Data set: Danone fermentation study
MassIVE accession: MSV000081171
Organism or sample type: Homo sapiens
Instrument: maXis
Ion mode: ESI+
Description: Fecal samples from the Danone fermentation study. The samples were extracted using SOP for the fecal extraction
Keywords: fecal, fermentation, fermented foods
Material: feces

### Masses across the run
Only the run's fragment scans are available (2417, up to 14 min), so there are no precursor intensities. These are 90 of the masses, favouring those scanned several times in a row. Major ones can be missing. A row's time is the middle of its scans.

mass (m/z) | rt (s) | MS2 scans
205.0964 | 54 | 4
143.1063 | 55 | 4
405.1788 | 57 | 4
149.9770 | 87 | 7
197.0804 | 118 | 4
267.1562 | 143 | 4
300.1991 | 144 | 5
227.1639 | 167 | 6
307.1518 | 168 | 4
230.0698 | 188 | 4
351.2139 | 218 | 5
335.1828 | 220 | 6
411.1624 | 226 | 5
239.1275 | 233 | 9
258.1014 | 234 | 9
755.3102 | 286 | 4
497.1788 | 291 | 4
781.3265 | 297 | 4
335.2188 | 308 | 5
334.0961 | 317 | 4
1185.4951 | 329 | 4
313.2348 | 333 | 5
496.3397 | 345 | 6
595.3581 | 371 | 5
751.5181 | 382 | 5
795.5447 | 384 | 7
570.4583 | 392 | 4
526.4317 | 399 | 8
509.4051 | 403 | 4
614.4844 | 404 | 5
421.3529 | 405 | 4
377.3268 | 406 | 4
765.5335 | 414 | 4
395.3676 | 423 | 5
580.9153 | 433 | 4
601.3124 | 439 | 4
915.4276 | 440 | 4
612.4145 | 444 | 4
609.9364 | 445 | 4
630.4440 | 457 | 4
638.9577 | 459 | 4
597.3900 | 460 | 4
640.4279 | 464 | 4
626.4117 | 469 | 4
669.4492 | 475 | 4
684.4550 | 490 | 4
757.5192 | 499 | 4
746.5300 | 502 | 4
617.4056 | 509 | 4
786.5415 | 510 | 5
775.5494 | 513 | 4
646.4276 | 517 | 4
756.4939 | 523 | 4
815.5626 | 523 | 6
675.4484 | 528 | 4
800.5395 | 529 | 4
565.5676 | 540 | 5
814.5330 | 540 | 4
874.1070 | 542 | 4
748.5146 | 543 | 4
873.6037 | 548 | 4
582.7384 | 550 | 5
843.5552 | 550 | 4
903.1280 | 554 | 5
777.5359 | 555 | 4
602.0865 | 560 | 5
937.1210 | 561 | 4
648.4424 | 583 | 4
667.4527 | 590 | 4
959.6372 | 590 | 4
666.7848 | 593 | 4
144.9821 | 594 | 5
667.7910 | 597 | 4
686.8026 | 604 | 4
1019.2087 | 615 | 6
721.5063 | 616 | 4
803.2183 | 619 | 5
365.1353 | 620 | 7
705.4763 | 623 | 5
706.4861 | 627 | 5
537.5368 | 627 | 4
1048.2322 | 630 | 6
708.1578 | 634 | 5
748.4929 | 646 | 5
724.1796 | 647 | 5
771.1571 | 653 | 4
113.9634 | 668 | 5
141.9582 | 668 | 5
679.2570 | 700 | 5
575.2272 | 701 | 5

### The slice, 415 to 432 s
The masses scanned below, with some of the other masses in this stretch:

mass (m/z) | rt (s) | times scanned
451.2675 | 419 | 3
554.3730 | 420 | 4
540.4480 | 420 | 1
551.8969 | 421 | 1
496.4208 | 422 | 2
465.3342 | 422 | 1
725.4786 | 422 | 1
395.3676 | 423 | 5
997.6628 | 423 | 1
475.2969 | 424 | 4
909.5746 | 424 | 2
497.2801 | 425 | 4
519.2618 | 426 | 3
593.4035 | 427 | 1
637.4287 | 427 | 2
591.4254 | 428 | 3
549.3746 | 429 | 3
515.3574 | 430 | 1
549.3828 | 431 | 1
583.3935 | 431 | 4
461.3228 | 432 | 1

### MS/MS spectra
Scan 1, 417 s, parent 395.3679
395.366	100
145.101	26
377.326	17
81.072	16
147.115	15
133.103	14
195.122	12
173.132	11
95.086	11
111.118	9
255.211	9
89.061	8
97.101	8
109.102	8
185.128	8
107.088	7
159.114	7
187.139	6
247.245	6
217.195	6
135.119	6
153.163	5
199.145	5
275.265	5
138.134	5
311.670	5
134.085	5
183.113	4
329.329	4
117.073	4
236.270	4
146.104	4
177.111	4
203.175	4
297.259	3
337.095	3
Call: Tentative composition C29H47+. A better scan would help confirm this.

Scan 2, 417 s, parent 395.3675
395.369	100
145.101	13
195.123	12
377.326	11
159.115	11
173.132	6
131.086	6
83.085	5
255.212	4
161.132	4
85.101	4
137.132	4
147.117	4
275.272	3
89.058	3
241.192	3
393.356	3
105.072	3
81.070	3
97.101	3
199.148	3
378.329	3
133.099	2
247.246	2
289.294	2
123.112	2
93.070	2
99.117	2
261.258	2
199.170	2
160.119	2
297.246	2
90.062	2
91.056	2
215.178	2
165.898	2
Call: Tentative composition C29H47+. A better scan would help confirm this.

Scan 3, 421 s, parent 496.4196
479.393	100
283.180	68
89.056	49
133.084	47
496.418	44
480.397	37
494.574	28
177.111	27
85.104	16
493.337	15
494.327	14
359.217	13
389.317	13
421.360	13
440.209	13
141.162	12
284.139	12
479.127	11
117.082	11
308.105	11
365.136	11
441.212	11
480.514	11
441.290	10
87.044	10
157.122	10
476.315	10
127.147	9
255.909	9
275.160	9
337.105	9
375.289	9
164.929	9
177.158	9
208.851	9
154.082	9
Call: Likely formula C26H54O7 ([M+NH4]+, ion C26H58NO7+). Some main peaks are unassigned, so the spectrum may be mixed.

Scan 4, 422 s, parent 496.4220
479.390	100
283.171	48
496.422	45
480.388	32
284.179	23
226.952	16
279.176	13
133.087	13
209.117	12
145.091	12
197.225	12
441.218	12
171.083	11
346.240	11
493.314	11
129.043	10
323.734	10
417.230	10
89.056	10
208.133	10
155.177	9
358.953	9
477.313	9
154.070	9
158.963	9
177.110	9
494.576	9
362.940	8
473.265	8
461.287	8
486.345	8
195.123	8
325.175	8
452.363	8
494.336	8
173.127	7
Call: Tentative composition C26H58NO7+. A better scan would help confirm this.

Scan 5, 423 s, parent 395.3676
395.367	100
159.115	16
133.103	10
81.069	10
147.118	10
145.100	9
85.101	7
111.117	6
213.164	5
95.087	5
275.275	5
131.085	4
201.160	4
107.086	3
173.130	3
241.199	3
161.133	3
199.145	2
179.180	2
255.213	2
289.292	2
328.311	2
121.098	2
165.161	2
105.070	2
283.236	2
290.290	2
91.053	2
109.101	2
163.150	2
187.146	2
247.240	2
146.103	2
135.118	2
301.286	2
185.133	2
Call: Composition C29H47+; not identified further. A better scan would help confirm this.

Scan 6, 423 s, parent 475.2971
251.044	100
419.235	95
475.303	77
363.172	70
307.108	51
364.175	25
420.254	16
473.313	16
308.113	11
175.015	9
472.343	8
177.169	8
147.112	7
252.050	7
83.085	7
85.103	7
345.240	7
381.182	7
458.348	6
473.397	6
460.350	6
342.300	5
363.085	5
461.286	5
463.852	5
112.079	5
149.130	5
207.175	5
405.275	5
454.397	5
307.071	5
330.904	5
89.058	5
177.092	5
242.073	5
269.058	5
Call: Precursor loses C4H8 to 419.235. By mass alone: 147.112 C6H15N2O2+, 83.085 C6H11+.

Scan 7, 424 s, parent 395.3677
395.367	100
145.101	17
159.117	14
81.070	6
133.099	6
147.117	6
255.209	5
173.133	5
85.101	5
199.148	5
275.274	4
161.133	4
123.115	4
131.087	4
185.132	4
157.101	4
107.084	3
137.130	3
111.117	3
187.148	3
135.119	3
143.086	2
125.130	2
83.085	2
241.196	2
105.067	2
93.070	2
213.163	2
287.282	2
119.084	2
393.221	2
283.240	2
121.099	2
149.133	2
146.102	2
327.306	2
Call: Tentative composition C29H47+. Confidence 0.88. Likely class: Steroids and steroid derivatives.
Peaks:
m/z 395.367 C29H47+ (precursor)
m/z 283.240 C21H31+ loss of C8H16
m/z 275.274 C20H35+ loss of C9H12
m/z 255.209 C19H27+ loss of C10H20
m/z 241.196 C18H25+ loss of C11H22
m/z 213.163 C16H21+ loss of C13H26
m/z 199.148 C15H19+ loss of C14H28
m/z 187.148 C14H19+
m/z 185.132 C14H17+
m/z 173.133 C13H17+
m/z 161.133 C12H17+
m/z 159.117 C12H15+
m/z 157.101 C12H13+
m/z 147.117 C11H15+
m/z 145.101 C11H13+
m/z 111.117 C8H15+
m/z 93.070 C7H9+
m/z 85.101 C6H13+
m/z 83.085 C6H11+
m/z 81.070 C6H9+
Candidates, with the chance of each:
Ikshusterol, CCC(CCC(C)C1CCC2C3C(O)C=C4CC(O)CCC4(C)C3CCC12C)C(C)C as [M+H-2H2O]+ 19%
Stigmast-4-ene-3,6-diol, CCC(CCC(C)C1CCC2C3CC(O)C4=CC(O)CCC4(C)C3CCC12C)C(C)C as [M+H-2H2O]+ 4%
CCC(CCC(C)C1CCC2C3C=CC4=CC=CCC4(C)C3CCC12C)C(C)C as [M+H]+ 4%
not listed 73%

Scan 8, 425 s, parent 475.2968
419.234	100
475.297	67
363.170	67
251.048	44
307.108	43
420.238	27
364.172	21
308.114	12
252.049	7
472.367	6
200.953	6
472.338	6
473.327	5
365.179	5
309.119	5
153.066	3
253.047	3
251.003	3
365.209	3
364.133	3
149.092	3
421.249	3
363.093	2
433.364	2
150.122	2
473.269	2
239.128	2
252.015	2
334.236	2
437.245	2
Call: Likely formula C28H43O4P ([M+H]+, ion C28H44O4P+). Confidence 0.86. Likely class: Organic phosphoric acids and derivatives.
Peaks:
m/z 475.297 C28H44O4P+ (precursor)
m/z 419.234 C24H36O4P+ loss of C4H8
m/z 363.170 C20H28O4P+ loss of C8H16
m/z 307.108 C16H20O4P+ loss of C12H24

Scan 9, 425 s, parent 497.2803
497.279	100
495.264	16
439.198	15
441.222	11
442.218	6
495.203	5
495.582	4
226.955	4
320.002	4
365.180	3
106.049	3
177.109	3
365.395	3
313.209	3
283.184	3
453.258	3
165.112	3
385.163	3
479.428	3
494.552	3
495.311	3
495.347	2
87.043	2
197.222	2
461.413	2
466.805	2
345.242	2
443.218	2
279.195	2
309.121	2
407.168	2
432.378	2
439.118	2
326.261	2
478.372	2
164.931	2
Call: Elutes with scan 8, and the two masses fit one molecule, C28H43O4P, as [M+H]+ there and [M+Na]+ here. That would make the ion C28H43NaO4P+.

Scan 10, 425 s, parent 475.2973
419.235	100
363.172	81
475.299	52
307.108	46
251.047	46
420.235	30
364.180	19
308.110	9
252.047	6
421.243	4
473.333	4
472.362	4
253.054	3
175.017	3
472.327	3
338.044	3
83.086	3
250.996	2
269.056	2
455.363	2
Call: Tentatively bis(2,4-ditert-butylphenyl) hydrogen phosphate, CC(C)(C)c1ccc(OP(=O)(O)Oc2ccc(C(C)(C)C)cc2C(C)(C)C)c(C(C)(C)C)c1 (C28H43O4P, [M+H]+). Confidence 0.55. Likely class: Organic phosphoric acids and derivatives.
Peaks:
m/z 475.299 C28H44O4P+ (precursor)
m/z 419.235 C24H36O4P+ loss of C4H8
m/z 364.180 C20H29O4P+•
m/z 363.172 C20H28O4P+ loss of C8H16
m/z 307.108 C16H20O4P+ loss of C12H24
m/z 251.047 C12H12O4P+
Candidates for C28H43O4P [M+H]+, with the chance of each:
bis(2,4-ditert-butylphenyl) hydrogen phosphate, CC(C)(C)c1ccc(OP(=O)(O)Oc2ccc(C(C)(C)C)cc2C(C)(C)C)c(C(C)(C)C)c1 55%
not listed 45%

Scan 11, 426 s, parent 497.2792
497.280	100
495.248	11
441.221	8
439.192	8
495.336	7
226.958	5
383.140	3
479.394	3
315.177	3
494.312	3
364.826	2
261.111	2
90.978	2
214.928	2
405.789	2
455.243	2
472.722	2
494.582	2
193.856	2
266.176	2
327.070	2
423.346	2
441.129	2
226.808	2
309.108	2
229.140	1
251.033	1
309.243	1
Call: Appears at about the same time as scan 10, and together they fit one molecule, C28H43O4P, as [M+H]+ there and [M+Na]+ here. The ion is then C28H43NaO4P+.

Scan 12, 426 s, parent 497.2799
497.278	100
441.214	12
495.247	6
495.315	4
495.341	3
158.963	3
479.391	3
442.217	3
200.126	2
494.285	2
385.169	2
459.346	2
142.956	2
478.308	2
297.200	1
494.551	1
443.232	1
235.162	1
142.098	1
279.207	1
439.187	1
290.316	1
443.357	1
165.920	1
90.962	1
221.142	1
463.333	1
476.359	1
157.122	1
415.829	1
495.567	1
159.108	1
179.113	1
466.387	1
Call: Comes out with scan 10, and together they fit one molecule, C28H43O4P, as [M+H]+ there and [M+Na]+ here. That would make the ion C28H43NaO4P+.

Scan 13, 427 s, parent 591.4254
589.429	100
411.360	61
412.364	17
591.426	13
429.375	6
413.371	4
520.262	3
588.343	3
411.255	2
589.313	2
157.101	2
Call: Tentative composition C35H59O7+. A better scan would help confirm this. Some main peaks are unassigned, so the spectrum may be mixed.

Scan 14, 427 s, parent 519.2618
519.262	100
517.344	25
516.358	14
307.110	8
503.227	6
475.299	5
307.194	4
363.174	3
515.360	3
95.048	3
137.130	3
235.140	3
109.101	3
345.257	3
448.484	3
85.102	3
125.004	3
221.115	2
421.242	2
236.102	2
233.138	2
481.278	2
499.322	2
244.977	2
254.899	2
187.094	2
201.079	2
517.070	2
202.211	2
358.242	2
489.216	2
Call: Appears at about the same time as scan 10, and the two masses fit one molecule, C28H43O4P, as [M+H]+ there and [M+2Na-H]+ here. Without that clue: By mass alone: 109.101 C8H13+, 85.102 C6H13+.

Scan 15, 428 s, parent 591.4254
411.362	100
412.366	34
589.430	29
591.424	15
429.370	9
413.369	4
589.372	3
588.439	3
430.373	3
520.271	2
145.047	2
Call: Likely formula C35H58O7 ([M+H]+, ion C35H59O7+). Confidence 0.94.
Peaks:
m/z 591.424 C35H59O7+ (precursor)
m/z 429.370 C29H49O2+ loss of C6H10O5
m/z 411.362 C29H47O+ loss of C6H12O6
Candidates for C35H58O7 [M+H]+, with the chance of each:
CCC(CCC(C)C1CCC2C3C(=O)C=C4CC(OC5OC(CO)C(O)C(O)C5O)CCC4(C)C3CCC12C)C(C)C 47%
not listed 53%

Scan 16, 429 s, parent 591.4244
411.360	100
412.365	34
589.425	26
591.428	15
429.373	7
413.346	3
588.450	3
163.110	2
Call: Likely formula C35H58O7 ([M+H]+, ion C35H59O7+). Confidence 0.92.
Peaks:
m/z 591.428 C35H59O7+ (precursor)
m/z 429.373 C29H49O2+ loss of C6H10O5
m/z 411.360 C29H47O+ loss of C6H12O6
Candidates for C35H58O7 [M+H]+, with the chance of each:
CCC(CCC(C)C1CCC2C3C(=O)C=C4CC(OC5OC(CO)C(O)C(O)C5O)CCC4(C)C3CCC12C)C(C)C 47%
not listed 53%

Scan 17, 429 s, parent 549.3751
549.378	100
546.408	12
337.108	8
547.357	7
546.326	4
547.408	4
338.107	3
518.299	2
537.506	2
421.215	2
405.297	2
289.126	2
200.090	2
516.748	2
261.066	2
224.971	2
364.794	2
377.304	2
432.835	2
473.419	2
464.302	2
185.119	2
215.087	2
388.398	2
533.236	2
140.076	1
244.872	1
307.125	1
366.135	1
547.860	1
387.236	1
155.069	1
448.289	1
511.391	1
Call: Tentative composition C32H53O7+. A better scan would help confirm this.

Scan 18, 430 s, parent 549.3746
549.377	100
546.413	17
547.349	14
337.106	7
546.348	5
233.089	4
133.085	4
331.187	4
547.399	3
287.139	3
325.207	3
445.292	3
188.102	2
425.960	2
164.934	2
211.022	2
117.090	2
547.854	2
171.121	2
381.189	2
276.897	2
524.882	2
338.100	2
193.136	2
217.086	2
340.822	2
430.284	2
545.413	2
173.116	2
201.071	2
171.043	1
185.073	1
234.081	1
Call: Tentative composition C32H53O7+. A better scan would help confirm this.

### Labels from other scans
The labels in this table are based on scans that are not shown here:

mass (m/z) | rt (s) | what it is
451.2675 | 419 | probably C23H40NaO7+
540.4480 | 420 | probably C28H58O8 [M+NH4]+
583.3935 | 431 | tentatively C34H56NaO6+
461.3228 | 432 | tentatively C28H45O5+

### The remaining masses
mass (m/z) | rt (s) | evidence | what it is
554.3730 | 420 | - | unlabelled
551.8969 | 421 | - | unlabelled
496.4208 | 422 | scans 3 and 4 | probably C26H54O7 [M+NH4]+ (the spectrum may be mixed)
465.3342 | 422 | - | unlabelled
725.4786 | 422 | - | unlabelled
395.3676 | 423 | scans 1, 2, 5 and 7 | tentatively C29H47+
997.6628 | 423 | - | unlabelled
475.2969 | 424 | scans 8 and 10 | tentatively bis(2,4-ditert-butylphenyl) hydrogen phosphate, C28H43O4P [M+H]+, usually a lab contaminant
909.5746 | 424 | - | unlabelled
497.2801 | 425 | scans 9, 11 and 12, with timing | probably [M+Na]+ of the molecule that gives 475.2969 (C28H43O4P), usually a lab contaminant
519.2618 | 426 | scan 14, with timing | probably [M+2Na-H]+ of the molecule that gives 475.2969 (C28H43O4P), usually a lab contaminant
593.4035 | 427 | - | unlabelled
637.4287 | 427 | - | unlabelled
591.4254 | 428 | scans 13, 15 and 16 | probably C35H58O7 [M+H]+
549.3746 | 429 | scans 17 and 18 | tentatively C32H53O7+
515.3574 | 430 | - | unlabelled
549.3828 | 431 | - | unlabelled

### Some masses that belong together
- At 424 s, 3 masses probably come from one molecule, tentatively bis(2,4-ditert-butylphenyl) hydrogen phosphate (C28H43O4P), usually a lab contaminant: 475.2969 [M+H]+, 497.2801 [M+Na]+ and 519.2618 [M+2Na-H]+.